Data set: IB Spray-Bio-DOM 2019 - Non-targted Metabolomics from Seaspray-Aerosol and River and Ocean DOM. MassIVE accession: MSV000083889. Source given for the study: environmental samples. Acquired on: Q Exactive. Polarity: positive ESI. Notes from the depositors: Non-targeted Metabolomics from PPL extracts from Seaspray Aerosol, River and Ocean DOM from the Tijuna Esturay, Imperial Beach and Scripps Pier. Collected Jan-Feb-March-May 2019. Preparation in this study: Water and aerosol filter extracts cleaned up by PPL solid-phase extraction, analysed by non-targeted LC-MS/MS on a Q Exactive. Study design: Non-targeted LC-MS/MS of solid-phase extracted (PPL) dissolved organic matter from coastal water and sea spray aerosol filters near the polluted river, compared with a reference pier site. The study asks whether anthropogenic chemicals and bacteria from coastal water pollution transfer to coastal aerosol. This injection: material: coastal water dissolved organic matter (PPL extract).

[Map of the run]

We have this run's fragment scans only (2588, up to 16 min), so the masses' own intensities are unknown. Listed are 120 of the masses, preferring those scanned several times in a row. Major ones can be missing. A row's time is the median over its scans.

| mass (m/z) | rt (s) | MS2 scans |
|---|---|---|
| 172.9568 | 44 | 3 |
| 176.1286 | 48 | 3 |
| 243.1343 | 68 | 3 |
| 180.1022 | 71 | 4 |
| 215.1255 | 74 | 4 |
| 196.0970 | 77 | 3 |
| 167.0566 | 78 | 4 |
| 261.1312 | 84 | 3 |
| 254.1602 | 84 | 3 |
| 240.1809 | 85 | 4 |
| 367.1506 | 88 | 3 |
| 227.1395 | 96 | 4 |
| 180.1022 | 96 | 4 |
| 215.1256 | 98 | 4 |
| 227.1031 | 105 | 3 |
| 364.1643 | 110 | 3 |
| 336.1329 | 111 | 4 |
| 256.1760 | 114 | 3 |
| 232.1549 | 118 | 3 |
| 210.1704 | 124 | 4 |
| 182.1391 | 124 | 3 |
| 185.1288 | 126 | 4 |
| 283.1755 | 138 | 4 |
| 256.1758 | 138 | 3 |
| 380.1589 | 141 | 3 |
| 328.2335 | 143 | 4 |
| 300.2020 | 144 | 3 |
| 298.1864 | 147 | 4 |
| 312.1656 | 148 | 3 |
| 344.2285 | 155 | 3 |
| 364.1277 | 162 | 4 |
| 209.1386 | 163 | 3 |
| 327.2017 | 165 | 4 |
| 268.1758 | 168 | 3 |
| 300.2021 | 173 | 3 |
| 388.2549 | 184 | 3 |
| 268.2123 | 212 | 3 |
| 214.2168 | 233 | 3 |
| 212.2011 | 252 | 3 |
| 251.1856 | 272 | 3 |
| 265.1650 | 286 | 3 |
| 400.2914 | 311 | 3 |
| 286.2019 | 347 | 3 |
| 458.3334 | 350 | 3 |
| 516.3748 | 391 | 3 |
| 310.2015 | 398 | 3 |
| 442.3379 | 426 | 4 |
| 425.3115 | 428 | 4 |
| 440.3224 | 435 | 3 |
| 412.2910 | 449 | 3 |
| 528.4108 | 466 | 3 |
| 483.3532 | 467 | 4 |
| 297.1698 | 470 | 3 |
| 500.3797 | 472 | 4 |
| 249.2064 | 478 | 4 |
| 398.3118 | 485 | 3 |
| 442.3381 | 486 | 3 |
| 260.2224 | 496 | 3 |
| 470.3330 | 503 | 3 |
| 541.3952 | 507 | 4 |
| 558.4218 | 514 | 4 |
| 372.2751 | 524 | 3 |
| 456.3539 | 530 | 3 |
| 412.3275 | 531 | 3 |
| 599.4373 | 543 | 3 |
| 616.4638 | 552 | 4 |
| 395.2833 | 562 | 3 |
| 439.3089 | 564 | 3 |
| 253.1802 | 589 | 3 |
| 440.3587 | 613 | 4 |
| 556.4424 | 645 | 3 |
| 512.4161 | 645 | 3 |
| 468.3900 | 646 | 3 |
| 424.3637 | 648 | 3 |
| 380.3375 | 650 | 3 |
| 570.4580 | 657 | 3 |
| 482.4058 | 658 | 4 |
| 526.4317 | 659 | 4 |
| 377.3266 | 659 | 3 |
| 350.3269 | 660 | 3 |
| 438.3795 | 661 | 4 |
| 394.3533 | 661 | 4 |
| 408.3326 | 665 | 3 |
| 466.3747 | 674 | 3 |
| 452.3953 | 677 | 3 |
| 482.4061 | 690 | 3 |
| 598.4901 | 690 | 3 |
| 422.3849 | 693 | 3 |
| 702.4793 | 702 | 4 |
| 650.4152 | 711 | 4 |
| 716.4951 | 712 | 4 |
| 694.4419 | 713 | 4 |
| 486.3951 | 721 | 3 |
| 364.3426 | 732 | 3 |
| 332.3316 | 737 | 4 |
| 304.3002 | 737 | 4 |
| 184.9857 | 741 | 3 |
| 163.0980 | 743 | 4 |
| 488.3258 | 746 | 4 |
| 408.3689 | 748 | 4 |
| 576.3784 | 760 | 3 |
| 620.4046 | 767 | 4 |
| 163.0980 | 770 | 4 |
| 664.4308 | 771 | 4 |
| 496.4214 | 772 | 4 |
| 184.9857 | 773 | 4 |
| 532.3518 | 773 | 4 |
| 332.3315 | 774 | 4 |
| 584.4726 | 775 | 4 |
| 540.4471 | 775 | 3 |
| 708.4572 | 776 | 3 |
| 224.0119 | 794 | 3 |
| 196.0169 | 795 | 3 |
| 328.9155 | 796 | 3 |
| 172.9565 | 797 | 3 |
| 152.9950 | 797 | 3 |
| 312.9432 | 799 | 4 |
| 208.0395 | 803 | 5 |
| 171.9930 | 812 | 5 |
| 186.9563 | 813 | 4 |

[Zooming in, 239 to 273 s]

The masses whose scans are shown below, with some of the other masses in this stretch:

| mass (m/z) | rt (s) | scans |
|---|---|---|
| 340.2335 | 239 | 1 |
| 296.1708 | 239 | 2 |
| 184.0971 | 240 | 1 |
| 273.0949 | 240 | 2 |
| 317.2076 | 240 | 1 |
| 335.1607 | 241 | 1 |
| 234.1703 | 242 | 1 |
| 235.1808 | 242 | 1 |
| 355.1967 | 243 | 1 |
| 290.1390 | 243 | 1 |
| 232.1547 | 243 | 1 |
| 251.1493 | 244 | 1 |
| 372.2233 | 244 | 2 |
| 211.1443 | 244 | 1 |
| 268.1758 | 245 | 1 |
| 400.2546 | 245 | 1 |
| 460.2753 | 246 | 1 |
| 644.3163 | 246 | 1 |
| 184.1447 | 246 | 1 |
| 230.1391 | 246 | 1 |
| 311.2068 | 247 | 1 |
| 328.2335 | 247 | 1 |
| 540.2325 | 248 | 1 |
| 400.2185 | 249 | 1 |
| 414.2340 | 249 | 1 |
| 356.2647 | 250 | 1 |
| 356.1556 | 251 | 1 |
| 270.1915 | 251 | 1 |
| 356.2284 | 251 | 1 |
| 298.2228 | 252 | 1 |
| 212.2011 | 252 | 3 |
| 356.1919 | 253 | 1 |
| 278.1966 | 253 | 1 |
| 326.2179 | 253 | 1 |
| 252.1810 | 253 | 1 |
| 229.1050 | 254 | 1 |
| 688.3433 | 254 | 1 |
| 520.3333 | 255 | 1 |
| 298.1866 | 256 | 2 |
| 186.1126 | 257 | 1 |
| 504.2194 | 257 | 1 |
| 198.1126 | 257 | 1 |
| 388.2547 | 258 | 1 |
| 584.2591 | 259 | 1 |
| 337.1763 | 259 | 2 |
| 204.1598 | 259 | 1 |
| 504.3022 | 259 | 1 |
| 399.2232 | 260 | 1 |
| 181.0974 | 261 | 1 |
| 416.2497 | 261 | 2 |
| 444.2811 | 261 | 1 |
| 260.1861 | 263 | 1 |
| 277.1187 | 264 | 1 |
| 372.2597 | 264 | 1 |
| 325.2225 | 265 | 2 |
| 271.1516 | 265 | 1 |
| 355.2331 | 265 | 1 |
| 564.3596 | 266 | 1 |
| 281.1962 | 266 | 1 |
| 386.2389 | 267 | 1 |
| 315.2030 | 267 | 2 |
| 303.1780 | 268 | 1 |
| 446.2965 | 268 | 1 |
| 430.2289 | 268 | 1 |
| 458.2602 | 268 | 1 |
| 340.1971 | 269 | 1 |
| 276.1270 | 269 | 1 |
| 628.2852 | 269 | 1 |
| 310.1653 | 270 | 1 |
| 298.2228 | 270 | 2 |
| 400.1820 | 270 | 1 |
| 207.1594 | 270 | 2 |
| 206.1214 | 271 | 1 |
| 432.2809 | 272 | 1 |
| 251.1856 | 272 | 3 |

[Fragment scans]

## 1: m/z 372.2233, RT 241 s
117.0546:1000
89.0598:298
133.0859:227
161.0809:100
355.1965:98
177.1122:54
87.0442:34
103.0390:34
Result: Assigned ions: 161.0809 C7H13O4+, 133.0859 C6H13O3+, 117.0546 C5H9O3+, 89.0598 C4H9O2+. [M+NH4]+ of C15H30O9, probably COC(=O)COCCOCCOCCOCCOCCOCCO. (p = 0.73). Likely class: Carboxylic acids and derivatives.
Chance of each structure for C15H30O9 [M+NH4]+:
- COC(=O)COCCOCCOCCOCCOCCOCCO (73%)
- O=C(O)CCOCCOCCOCCOCCOCCOCCO (5%)
- none of these (22%)

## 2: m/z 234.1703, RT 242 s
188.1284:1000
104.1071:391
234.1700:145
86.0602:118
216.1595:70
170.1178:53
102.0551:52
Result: Fragments: 216.1595 C11H22NO3+, 188.1284 C9H18NO3+, 104.1071 C5H14NO+, 86.0602 C4H8NO+. Ion formula C11H24NO4+; adduct and structure open. (p = 1.00) Likely class: Organooxygen compounds.

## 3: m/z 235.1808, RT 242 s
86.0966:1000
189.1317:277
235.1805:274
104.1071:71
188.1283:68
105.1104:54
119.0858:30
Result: Assigned ions: 104.1071 C5H14NO+, 86.0966 C5H12N+. Ion C14H23N2O+, likely [M+H]+ of C14H22N2O; structure open. (p = 0.97) Likely class: Benzene and substituted derivatives.

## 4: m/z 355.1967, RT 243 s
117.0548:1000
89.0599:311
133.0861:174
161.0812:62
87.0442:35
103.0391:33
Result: Elutes with scan 1, and together they fit one molecule, C15H30O9, as [M+NH4]+ there and [M+H]+ here. The ion is then C15H31O9+.

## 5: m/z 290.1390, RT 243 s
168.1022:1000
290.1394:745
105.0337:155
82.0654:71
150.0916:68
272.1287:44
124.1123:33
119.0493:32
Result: Fragments: 168.1022 C9H14NO2+, 150.0916 C9H12NO+, 105.0337 C7H5O+, 82.0654 C5H8N+. Putatively Benzoylecgonine (C16H19NO4, [M+H]+): C1CC2C(C(=O)O)C(OC(=O)c3ccccc3)CC1N2C Isomers are not excluded.

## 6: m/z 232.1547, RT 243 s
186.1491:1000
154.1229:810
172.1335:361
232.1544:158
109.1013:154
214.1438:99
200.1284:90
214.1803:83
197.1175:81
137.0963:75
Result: Assigned ions: 186.1491 C10H20NO2+, 172.1335 C9H18NO2+, 154.1229 C9H16NO+. Ion formula C11H22NO4+; adduct and structure open. (p = 1.00) Likely class: Carboxylic acids and derivatives.

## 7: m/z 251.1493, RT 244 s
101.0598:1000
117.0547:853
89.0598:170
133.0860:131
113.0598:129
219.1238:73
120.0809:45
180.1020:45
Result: Ion C11H23O6+, likely [M+H]+ of C11H22O6; structure open. (p = 0.91)

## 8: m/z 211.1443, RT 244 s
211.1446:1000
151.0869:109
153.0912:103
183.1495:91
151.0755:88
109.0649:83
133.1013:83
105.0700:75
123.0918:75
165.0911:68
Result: Best ion formula, uncertain: C11H19N2O2+. (p = 0.72)

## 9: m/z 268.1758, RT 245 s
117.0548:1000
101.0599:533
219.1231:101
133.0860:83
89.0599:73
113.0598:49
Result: Appears at about the same time as scan 7, and together they fit one molecule, C11H22O6, as [M+H]+ there and [M+NH4]+ here. The ion is then C11H26NO6+.

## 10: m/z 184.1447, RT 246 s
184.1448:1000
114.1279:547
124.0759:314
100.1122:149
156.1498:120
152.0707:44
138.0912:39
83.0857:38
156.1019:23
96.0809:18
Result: Losses from the precursor: CO to 156.1498. Fragment formulas: 156.1498 C8H18N3+, 124.0759 C7H10NO+, 114.1279 C7H16N+, 100.1122 C6H14N+. Ion C9H18N3O+, likely [M+H]+ of C9H17N3O; structure open. (p = 0.87). Likely class: Carboxylic acids and derivatives.
Chance of each structure for C9H17N3O [M+H]+:
- CCCCCC1C(=O)N=C(N)N1C (in silico) (16%)
- none of these (84%)

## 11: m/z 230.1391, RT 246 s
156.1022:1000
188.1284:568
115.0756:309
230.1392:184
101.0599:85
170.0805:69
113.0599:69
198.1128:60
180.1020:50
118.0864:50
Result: Fragment formulas: 188.1284 C9H18NO3+, 156.1022 C8H14NO2+, 115.0756 C6H11O2+, 101.0599 C5H9O2+. Ion C11H20NO4+, likely [M+H]+ of C11H19NO4; structure open. (p = 0.91)

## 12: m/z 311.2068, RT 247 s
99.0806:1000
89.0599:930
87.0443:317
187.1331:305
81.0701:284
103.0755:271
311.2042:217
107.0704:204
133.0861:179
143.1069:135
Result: Fragment formulas: 99.0806 C6H11O+, 89.0599 C4H9O2+, 87.0443 C4H7O2+, 81.0701 C6H9+. Ion C14H31O7+, likely [M+H]+ of C14H30O7; structure open. (p = 0.93).
Chance of each structure for C14H30O7 [M+H]+:
- CCC(CO)(CO)COCCOCCOCCOCCO (49%)
- none of these (51%)

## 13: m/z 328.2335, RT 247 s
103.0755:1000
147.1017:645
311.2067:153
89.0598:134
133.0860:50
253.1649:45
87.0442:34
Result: Appears at about the same time as scan 12, and together they fit one molecule, C14H30O7, as [M+H]+ there and [M+NH4]+ here. Losses from the precursor: NH3 to 311.2067. Assigned product ions: 147.1017 C7H15O3+, 103.0755 C5H11O2+. [M+NH4]+ of C14H30O7; a weak lead is COCCOCCOCCOCCOCCOCCOC or something close to it. (p = 0.51). Likely class: Organooxygen compounds.
Chance of each structure for C14H30O7 [M+NH4]+:
- COCCOCCOCCOCCOCCOCCOC (32%)
- COCCOCCOCCOCCCOCCOCCO (6%)
- OCCOCCOCCCOCCCOCCOCCO (5%)
- none of these (57%)

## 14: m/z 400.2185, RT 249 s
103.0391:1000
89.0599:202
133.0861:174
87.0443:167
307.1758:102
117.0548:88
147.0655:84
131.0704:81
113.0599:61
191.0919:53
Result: Assigned ions: 133.0861 C6H13O3+, 103.0391 C4H7O3+, 89.0599 C4H9O2+. Best ion formula, uncertain: C16H34NO10+. (p = 0.68)

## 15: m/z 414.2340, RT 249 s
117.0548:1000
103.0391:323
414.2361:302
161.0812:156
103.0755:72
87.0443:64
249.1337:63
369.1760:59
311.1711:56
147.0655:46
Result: Assigned product ions: 161.0812 C7H13O4+, 117.0548 C5H9O3+, 103.0755 C5H11O2+, 103.0391 C4H7O3+. Ion C17H36NO10+, likely [M+NH4]+ of C17H32O10; structure open. (p = 0.94). Likely class: Carboxylic acids and derivatives.
Chance of each structure for C17H32O10 [M+NH4]+:
- COC(=O)CCOCCOCCOCCOCCOCCOCC(=O)OC (19%)
- COC(=O)CCOCCOCCOCCOCCOCCOCCC(=O)O (9%)
- CCOC(=O)COCCOCCOCCOCCOCCOCC(=O)OC (in silico) (8%)
- none of these (64%)

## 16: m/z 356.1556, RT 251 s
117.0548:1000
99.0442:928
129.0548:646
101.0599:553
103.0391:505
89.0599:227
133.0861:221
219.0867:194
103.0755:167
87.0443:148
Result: Peaks explained: 129.0548 C6H9O3+, 117.0548 C5H9O3+, 103.0391 C4H7O3+, 101.0599 C5H9O2+, 99.0442 C5H7O2+, 89.0599 C4H9O2+. Ion C13H26NO10+, likely [M+NH4]+ of C13H22O10; structure open. (p = 0.93)

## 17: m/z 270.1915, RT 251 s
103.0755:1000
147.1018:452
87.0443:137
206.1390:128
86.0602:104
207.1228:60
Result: Fragments: 147.1018 C7H15O3+, 103.0755 C5H11O2+, 87.0443 C4H7O2+. Ion C11H28NO6+, likely [M+NH4]+ of C11H24O6; structure open. (p = 0.97).
Chance of each structure for C11H24O6 [M+NH4]+:
- 1,1-dimethoxy-2-[2-[2-(2-methoxyethoxy)ethoxy]ethoxy]ethane, COCCOCCOCCOCC(OC)OC (33%)
- 2,5,8,11,14-Pentaoxahexadecan-16-ol, COCCOCCOCCOCCOCCO (31%)
- none of these (36%)

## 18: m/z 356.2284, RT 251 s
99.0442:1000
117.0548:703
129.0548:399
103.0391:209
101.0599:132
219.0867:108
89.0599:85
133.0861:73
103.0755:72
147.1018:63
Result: Fragments: 129.0548 C6H9O3+, 117.0548 C5H9O3+, 99.0442 C5H7O2+. Ion C15H34NO8+, likely [M+NH4]+ of C15H30O8; structure open. (p = 0.94)

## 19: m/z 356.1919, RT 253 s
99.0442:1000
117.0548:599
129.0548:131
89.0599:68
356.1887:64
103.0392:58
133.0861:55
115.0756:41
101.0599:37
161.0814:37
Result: Assigned product ions: 133.0861 C6H13O3+, 129.0548 C6H9O3+, 117.0548 C5H9O3+, 103.0392 C4H7O3+, 99.0442 C5H7O2+, 89.0599 C4H9O2+. Ion C14H30NO9+, likely [M+NH4]+ of C14H26O9; structure open. (p = 0.92).
Chance of each structure for C14H26O9 [M+NH4]+:
- O=C(O)CCOCCOCCOCCOCCOCCC(=O)O (46%)
- none of these (54%)

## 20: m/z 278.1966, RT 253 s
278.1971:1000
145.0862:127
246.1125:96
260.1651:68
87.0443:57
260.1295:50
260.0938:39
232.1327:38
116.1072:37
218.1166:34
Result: Best ion formula, uncertain: C13H28NO5+. This ion alone may not settle the call.

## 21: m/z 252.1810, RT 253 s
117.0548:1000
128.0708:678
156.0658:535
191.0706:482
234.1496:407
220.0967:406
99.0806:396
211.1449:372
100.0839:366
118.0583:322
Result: Best ion formula, uncertain: C11H26NO5+. This ion alone may not settle the call.

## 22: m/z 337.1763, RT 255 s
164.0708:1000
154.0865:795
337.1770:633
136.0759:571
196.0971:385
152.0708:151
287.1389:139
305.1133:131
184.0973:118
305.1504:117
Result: Ion formula C17H25N2O5+; adduct and structure open. (p = 0.96)

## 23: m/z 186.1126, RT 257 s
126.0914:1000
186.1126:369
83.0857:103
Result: Fragment formulas: 126.0914 C7H12NO+, 83.0857 C6H11+. Ion formula C9H16NO3+; adduct and structure open. (p = 0.99)

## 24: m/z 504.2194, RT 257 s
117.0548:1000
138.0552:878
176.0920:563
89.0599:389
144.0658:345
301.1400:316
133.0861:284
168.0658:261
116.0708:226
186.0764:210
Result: Assigned product ions: 176.0920 C7H14NO4+, 138.0552 C7H8NO2+, 117.0548 C5H9O3+. Ion formula C21H34N3O11+; adduct and structure open. (p = 0.97)

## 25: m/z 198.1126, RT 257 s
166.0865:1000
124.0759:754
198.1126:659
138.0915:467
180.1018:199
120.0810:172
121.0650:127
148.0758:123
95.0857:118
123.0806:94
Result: Fragments: 166.0865 C9H12NO2+, 138.0915 C8H12NO+, 124.0759 C7H10NO+. Ion formula C10H16NO3+; adduct and structure open. (p = 1.00)

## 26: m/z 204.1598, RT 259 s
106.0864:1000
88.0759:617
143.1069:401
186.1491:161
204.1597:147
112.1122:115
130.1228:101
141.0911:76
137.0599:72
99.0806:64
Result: Losses from the precursor: H2O to 186.1491. Fragment formulas: 186.1491 C10H20NO2+, 143.1069 C8H15O2+, 106.0864 C4H12NO2+, 88.0759 C4H10NO+. [M+H]+ of C10H21NO3; best candidate, uncertain: N,N-bis(2-hydroxyethyl)hexanamide, CCCCCC(=O)N(CCO)CCO. (p = 0.51). Likely class: Fatty Acyls.
Chance of each structure for C10H21NO3 [M+H]+:
- N,N-bis(2-hydroxyethyl)hexanamide, CCCCCC(=O)N(CCO)CCO (51%)
- none of these (49%)

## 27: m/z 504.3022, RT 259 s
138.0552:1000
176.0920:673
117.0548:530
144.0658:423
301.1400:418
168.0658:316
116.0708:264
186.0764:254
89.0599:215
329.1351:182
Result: Fragment formulas: 186.0764 C8H12NO4+, 176.0920 C7H14NO4+, 168.0658 C8H10NO3+, 117.0548 C5H9O3+. Ion formula C21H46NO12+; adduct and structure open. (p = 0.99) Likely class: Carboxylic acids and derivatives.

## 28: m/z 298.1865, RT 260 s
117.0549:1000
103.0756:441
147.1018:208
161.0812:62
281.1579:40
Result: Peaks explained: 161.0812 C7H13O4+, 147.1018 C7H15O3+, 117.0549 C5H9O3+, 103.0756 C5H11O2+. Ion C12H28NO7+, likely [M+NH4]+ of C12H24O7; structure open. (p = 0.99).
Chance of each structure for C12H24O7 [M+NH4]+:
- COCCOCCOCCOCCOCC(=O)OC (43%)
- COCCOCCOCCOCCOC(=O)COC (25%)
- none of these (32%)

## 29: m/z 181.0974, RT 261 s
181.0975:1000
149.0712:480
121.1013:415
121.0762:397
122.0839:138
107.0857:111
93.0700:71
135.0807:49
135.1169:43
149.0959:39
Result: Ion formula C9H13N2O2+; adduct and structure open. (p = 0.99)

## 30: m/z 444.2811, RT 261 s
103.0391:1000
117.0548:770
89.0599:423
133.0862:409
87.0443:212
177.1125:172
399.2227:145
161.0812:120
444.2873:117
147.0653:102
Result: Fragment formulas: 177.1125 C8H17O4+, 133.0862 C6H13O3+, 117.0548 C5H9O3+, 103.0391 C4H7O3+, 89.0599 C4H9O2+, 87.0443 C4H7O2+. Ion C19H42NO10+, likely [M+NH4]+ of C19H38O10; structure open. (p = 0.95)

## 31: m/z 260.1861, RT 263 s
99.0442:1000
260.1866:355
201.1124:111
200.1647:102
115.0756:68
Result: Fragment formulas: 201.1124 C10H17O4+, 200.1647 C11H22NO2+, 115.0756 C6H11O2+, 99.0442 C5H7O2+. Ion formula C13H26NO4+; adduct and structure open. (p = 1.00)

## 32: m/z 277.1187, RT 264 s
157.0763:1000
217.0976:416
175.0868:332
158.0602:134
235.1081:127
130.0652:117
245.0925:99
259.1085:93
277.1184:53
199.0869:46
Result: Peaks explained: 217.0976 C12H13N2O2+, 175.0868 C10H11N2O+, 158.0602 C10H8NO+, 157.0763 C10H9N2+. Ion C14H17N2O4+, likely [M+H]+ of C14H16N2O4; structure open. (p = 0.89).
Chance of each structure for C14H16N2O4 [M+H]+:
- COC(=O)C1CC2(O)c3ccccc3NC2N1C(C)=O (7%)
- COC(=O)C(Cc1c(O)[nH]c2ccccc12)NC(C)=O (5%)
- methyl 2-acetamido-3-(1-hydroxyindol-3-yl)propanoate, COC(=O)C(Cc1cn(O)c2ccccc12)NC(C)=O (4%)
- none of these (84%)

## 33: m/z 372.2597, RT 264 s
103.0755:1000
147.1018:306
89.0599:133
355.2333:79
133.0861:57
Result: Peaks explained: 355.2333 C16H35O8+, 147.1018 C7H15O3+, 103.0755 C5H11O2+, 89.0599 C4H9O2+. [M+NH4]+ of C16H34O8, probably COCCOCCOCCOCCOCCOCCOCCOC. (p = 0.79). Likely class: Organooxygen compounds.
Chance of each structure for C16H34O8 [M+NH4]+:
- COCCOCCOCCOCCOCCOCCOCCOC (79%)
- none of these (21%)

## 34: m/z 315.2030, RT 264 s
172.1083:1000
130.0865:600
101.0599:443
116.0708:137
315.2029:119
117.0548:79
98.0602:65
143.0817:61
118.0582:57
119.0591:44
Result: Ranked ion formulas (unconfirmed): C14H27N4O4+ 0.76. The first would be C14H26N4O4 as [M+H]+. Assuming C14H27N4O4+: assigned ions: 172.1083 C7H14N3O2+, 130.0865 C6H12NO2+, 117.0548 C5H9O3+, 116.0708 C5H10NO2+, 101.0599 C5H9O2+, 98.0602 C5H8NO+.

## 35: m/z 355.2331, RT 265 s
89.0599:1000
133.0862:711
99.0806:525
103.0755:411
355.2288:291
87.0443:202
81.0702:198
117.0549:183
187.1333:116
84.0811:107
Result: Comes out with scan 33, and the two masses fit one molecule, C16H34O8, as [M+NH4]+ there and [M+H]+ here. Without that clue: By mass alone: 133.0862 C6H13O3+, 103.0755 C5H11O2+, 99.0806 C6H11O+, 89.0599 C4H9O2+, 87.0443 C4H7O2+.

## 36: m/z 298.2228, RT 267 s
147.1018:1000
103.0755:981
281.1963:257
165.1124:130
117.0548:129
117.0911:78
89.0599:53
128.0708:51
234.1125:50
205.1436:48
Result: Assigned product ions: 281.1963 C13H29O6+, 147.1018 C7H15O3+, 103.0755 C5H11O2+. Ion C13H32NO6+, likely [M+NH4]+ of C13H28O6; structure open. (p = 0.98) Likely class: Organooxygen compounds.

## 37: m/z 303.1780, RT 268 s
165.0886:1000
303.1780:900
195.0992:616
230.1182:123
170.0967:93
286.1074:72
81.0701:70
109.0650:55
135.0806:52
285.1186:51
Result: Appears at about the same time as scan 36, and the two masses fit one molecule, C13H28O6, as [M+NH4]+ there and [M+Na]+ here. From this scan alone: Assigned product ions: 165.0886 C6H9N6+, 109.0650 C7H9O+, 81.0701 C6H9+. Level 3: C11H23N6O4 | [M]+ | COCN(COC)c1nc(N)nc(N(COC)COC)[nH+]1 or isomer. Belongs to Organoheterocyclic compounds.

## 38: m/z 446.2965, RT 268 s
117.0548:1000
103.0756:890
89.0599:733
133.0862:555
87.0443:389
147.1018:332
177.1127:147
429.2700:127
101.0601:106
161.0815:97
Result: Fragments: 147.1018 C7H15O3+, 133.0862 C6H13O3+, 117.0548 C5H9O3+, 103.0756 C5H11O2+, 89.0599 C4H9O2+, 87.0443 C4H7O2+. Ion C19H44NO10+, likely [M+NH4]+ of C19H40O10; structure open. (p = 0.95) Likely class: Organooxygen compounds.

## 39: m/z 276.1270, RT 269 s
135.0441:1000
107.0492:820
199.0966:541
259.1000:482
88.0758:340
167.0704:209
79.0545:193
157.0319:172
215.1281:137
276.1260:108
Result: Assigned ions: 135.0441 C8H7O2+, 107.0492 C7H7O+. Ion formula C12H22NO4S+; adduct and structure open. (p = 0.93)

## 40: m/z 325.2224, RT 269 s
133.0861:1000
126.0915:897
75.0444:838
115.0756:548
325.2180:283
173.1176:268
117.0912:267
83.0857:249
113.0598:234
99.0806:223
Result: Assigned ions: 133.0861 C6H13O3+, 75.0444 C3H7O2+. Ion C15H33O7+, likely [M+H]+ of C15H32O7; structure open. (p = 0.93)

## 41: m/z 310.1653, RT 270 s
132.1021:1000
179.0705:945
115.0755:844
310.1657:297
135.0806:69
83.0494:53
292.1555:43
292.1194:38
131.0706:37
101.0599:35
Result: Peaks explained: 292.1555 C16H22NO4+, 179.0705 C10H11O3+, 135.0806 C9H11O+, 132.1021 C6H14NO2+, 115.0755 C6H11O2+, 83.0494 C5H7O+. Ion formula C16H24NO5+; adduct and structure open. (p = 1.00)

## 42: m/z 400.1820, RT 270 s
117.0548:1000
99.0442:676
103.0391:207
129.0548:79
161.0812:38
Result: By mass alone: 129.0548 C6H9O3+, 117.0548 C5H9O3+, 103.0391 C4H7O3+, 99.0442 C5H7O2+. Ranked ion formulas (unconfirmed): C15H30NO11+ 0.88. The first would be C15H26O11 as [M+NH4]+.

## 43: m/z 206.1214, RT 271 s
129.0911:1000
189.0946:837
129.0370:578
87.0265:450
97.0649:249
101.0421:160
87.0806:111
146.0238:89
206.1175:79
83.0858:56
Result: Ion formula C9H20NO2S+; adduct and structure open. (p = 0.97)

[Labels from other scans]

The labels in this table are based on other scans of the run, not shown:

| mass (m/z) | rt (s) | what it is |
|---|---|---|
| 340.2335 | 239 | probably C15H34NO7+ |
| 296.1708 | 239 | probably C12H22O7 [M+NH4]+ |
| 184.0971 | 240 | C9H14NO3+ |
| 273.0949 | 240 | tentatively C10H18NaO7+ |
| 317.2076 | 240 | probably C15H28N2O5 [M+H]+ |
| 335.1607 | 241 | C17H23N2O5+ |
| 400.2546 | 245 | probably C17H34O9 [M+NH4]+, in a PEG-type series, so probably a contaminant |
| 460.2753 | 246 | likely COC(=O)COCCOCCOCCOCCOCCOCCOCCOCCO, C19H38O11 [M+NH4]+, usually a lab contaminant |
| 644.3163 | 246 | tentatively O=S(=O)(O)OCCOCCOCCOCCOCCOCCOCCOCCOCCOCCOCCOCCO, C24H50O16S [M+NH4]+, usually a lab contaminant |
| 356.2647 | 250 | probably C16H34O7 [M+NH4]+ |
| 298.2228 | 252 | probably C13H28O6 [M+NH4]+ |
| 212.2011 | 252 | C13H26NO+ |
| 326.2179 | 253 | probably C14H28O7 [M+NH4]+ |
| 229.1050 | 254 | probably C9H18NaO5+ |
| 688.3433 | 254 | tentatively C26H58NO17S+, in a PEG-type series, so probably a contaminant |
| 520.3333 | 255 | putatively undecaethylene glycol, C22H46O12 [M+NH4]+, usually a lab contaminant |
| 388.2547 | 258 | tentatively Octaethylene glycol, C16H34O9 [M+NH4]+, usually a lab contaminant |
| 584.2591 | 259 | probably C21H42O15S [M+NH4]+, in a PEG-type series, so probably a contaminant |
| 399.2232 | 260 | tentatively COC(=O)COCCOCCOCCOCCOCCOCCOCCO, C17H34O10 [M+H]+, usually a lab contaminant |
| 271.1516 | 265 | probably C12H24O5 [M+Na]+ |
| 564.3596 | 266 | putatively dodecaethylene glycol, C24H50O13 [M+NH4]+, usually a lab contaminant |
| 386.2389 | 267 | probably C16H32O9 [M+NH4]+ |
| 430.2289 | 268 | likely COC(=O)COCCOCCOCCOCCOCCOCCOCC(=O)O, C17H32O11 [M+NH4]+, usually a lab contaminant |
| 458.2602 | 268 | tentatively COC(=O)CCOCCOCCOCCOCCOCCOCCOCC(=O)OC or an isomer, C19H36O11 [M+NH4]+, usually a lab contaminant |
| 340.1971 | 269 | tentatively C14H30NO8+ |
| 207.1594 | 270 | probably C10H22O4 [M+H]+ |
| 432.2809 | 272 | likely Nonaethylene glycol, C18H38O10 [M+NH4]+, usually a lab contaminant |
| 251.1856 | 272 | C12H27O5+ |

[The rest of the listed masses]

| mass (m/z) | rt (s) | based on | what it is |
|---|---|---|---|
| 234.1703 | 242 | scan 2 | C11H24NO4+ |
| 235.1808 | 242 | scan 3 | probably C14H22N2O [M+H]+ |
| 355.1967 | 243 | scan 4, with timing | probably [M+H]+ of the molecule that gives 372.2233 (likely COC(=O)COCCOCCOCCOCCOCCOCCO), usually a lab contaminant |
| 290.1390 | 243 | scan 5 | putatively Benzoylecgonine, C16H19NO4 [M+H]+ |
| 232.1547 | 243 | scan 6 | C11H22NO4+ |
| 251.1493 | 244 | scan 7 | probably C11H22O6 [M+H]+ |
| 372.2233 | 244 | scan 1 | likely COC(=O)COCCOCCOCCOCCOCCOCCO, C15H30O9 [M+NH4]+, usually a lab contaminant |
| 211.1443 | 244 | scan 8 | tentatively C11H19N2O2+ |
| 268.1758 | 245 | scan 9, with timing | probably [M+NH4]+ of the molecule that gives 251.1493 (C11H22O6) |
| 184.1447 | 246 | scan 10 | probably C9H17N3O [M+H]+ |
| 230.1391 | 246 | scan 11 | probably C11H19NO4 [M+H]+ |
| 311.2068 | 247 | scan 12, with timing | probably [M+H]+ of the molecule that gives 328.2335 (tentatively COCCOCCOCCOCCOCCOCCOC or an isomer), usually a lab contaminant |
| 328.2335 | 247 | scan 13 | tentatively COCCOCCOCCOCCOCCOCCOC or an isomer, C14H30O7 [M+NH4]+, usually a lab contaminant |
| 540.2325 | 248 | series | likely a PEG-type polymer or detergent, in a series with steps of C2H4O |
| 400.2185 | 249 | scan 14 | tentatively C16H34NO10+ |
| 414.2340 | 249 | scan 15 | probably C17H32O10 [M+NH4]+, in a PEG-type series, so probably a contaminant |
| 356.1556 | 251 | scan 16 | probably C13H22O10 [M+NH4]+ |
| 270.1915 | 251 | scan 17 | probably C11H24O6 [M+NH4]+ |
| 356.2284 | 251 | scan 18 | probably C15H30O8 [M+NH4]+, in a PEG-type series, so probably a contaminant |
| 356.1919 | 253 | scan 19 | probably C14H26O9 [M+NH4]+ |
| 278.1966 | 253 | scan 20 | tentatively C13H28NO5+ |
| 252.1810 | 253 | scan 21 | tentatively C11H26NO5+ |
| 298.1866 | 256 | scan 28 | probably C12H24O7 [M+NH4]+ |
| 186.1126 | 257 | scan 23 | C9H16NO3+ |
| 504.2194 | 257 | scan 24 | C21H34N3O11+ |
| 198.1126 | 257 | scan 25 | C10H16NO3+ |
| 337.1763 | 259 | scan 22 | C17H25N2O5+ |
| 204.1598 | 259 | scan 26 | tentatively N,N-bis(2-hydroxyethyl)hexanamide, C10H21NO3 [M+H]+, usually a lab contaminant |
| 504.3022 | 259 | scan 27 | C21H46NO12+, in a PEG-type series, so probably a contaminant |
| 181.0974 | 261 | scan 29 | C9H13N2O2+ |
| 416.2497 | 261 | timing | probably [M+NH4]+ of the molecule that gives 399.2232 (tentatively COC(=O)COCCOCCOCCOCCOCCOCCOCCO), usually a lab contaminant |
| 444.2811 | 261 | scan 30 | probably C19H38O10 [M+NH4]+, in a PEG-type series, so probably a contaminant |
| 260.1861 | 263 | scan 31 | C13H26NO4+ |
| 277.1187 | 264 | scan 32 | probably C14H16N2O4 [M+H]+ |
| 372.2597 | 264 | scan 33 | likely COCCOCCOCCOCCOCCOCCOCCOC, C16H34O8 [M+NH4]+, usually a lab contaminant |
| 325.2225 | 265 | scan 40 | probably C15H32O7 [M+H]+ |
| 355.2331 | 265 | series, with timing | probably [M+H]+ of the molecule that gives 372.2597 (likely COCCOCCOCCOCCOCCOCCOCCOC), usually a lab contaminant |
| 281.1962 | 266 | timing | probably [M+H]+ of the molecule that gives 298.2228 (C13H28O6) |
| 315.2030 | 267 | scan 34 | unknown |
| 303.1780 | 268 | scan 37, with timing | tentatively COCN(COC)c1nc(N)nc(N(COC)COC)[nH+]1 or an isomer, C11H23N6O4 [M]+, usually a lab contaminant, though it may just be [M+Na]+ of the molecule that gives 298.2228 (C13H28O6) |
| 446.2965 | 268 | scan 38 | probably C19H40O10 [M+NH4]+ |
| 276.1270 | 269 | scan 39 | C12H22NO4S+ |
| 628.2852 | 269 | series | likely a PEG-type polymer or detergent, in a series with steps of C2H4O |
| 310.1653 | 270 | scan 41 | C16H24NO5+ |
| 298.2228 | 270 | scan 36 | probably C13H28O6 [M+NH4]+ |
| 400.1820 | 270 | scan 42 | unknown |
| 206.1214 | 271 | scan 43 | C9H20NO2S+ |

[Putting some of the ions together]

- At 244 s, 2 masses probably come from one molecule, C11H22O6: 251.1493 [M+H]+ and 268.1758 [M+NH4]+.
- At 244 s, 2 masses probably come from one molecule, likely COC(=O)COCCOCCOCCOCCOCCOCCO (C15H30O9), usually a lab contaminant: 372.2233 [M+NH4]+ and 355.1967 [M+H]+.
- At 247 s, 2 masses probably come from one molecule, tentatively COCCOCCOCCOCCOCCOCCOC or an isomer (C14H30O7), usually a lab contaminant: 328.2335 [M+NH4]+ and 311.2068 [M+H]+.
- At 260 s, 2 masses probably come from one molecule, tentatively COC(=O)COCCOCCOCCOCCOCCOCCOCCO (C17H34O10), usually a lab contaminant: 399.2232 [M+H]+ and 416.2497 [M+NH4]+.
- At 264 s, 2 masses probably come from one molecule, likely COCCOCCOCCOCCOCCOCCOCCOC (C16H34O8), usually a lab contaminant: 372.2597 [M+NH4]+ and 355.2331 [M+H]+.
- At 270 s, 2 masses probably come from one molecule, C13H28O6: 298.2228 [M+NH4]+ and 281.1962 [M+H]+.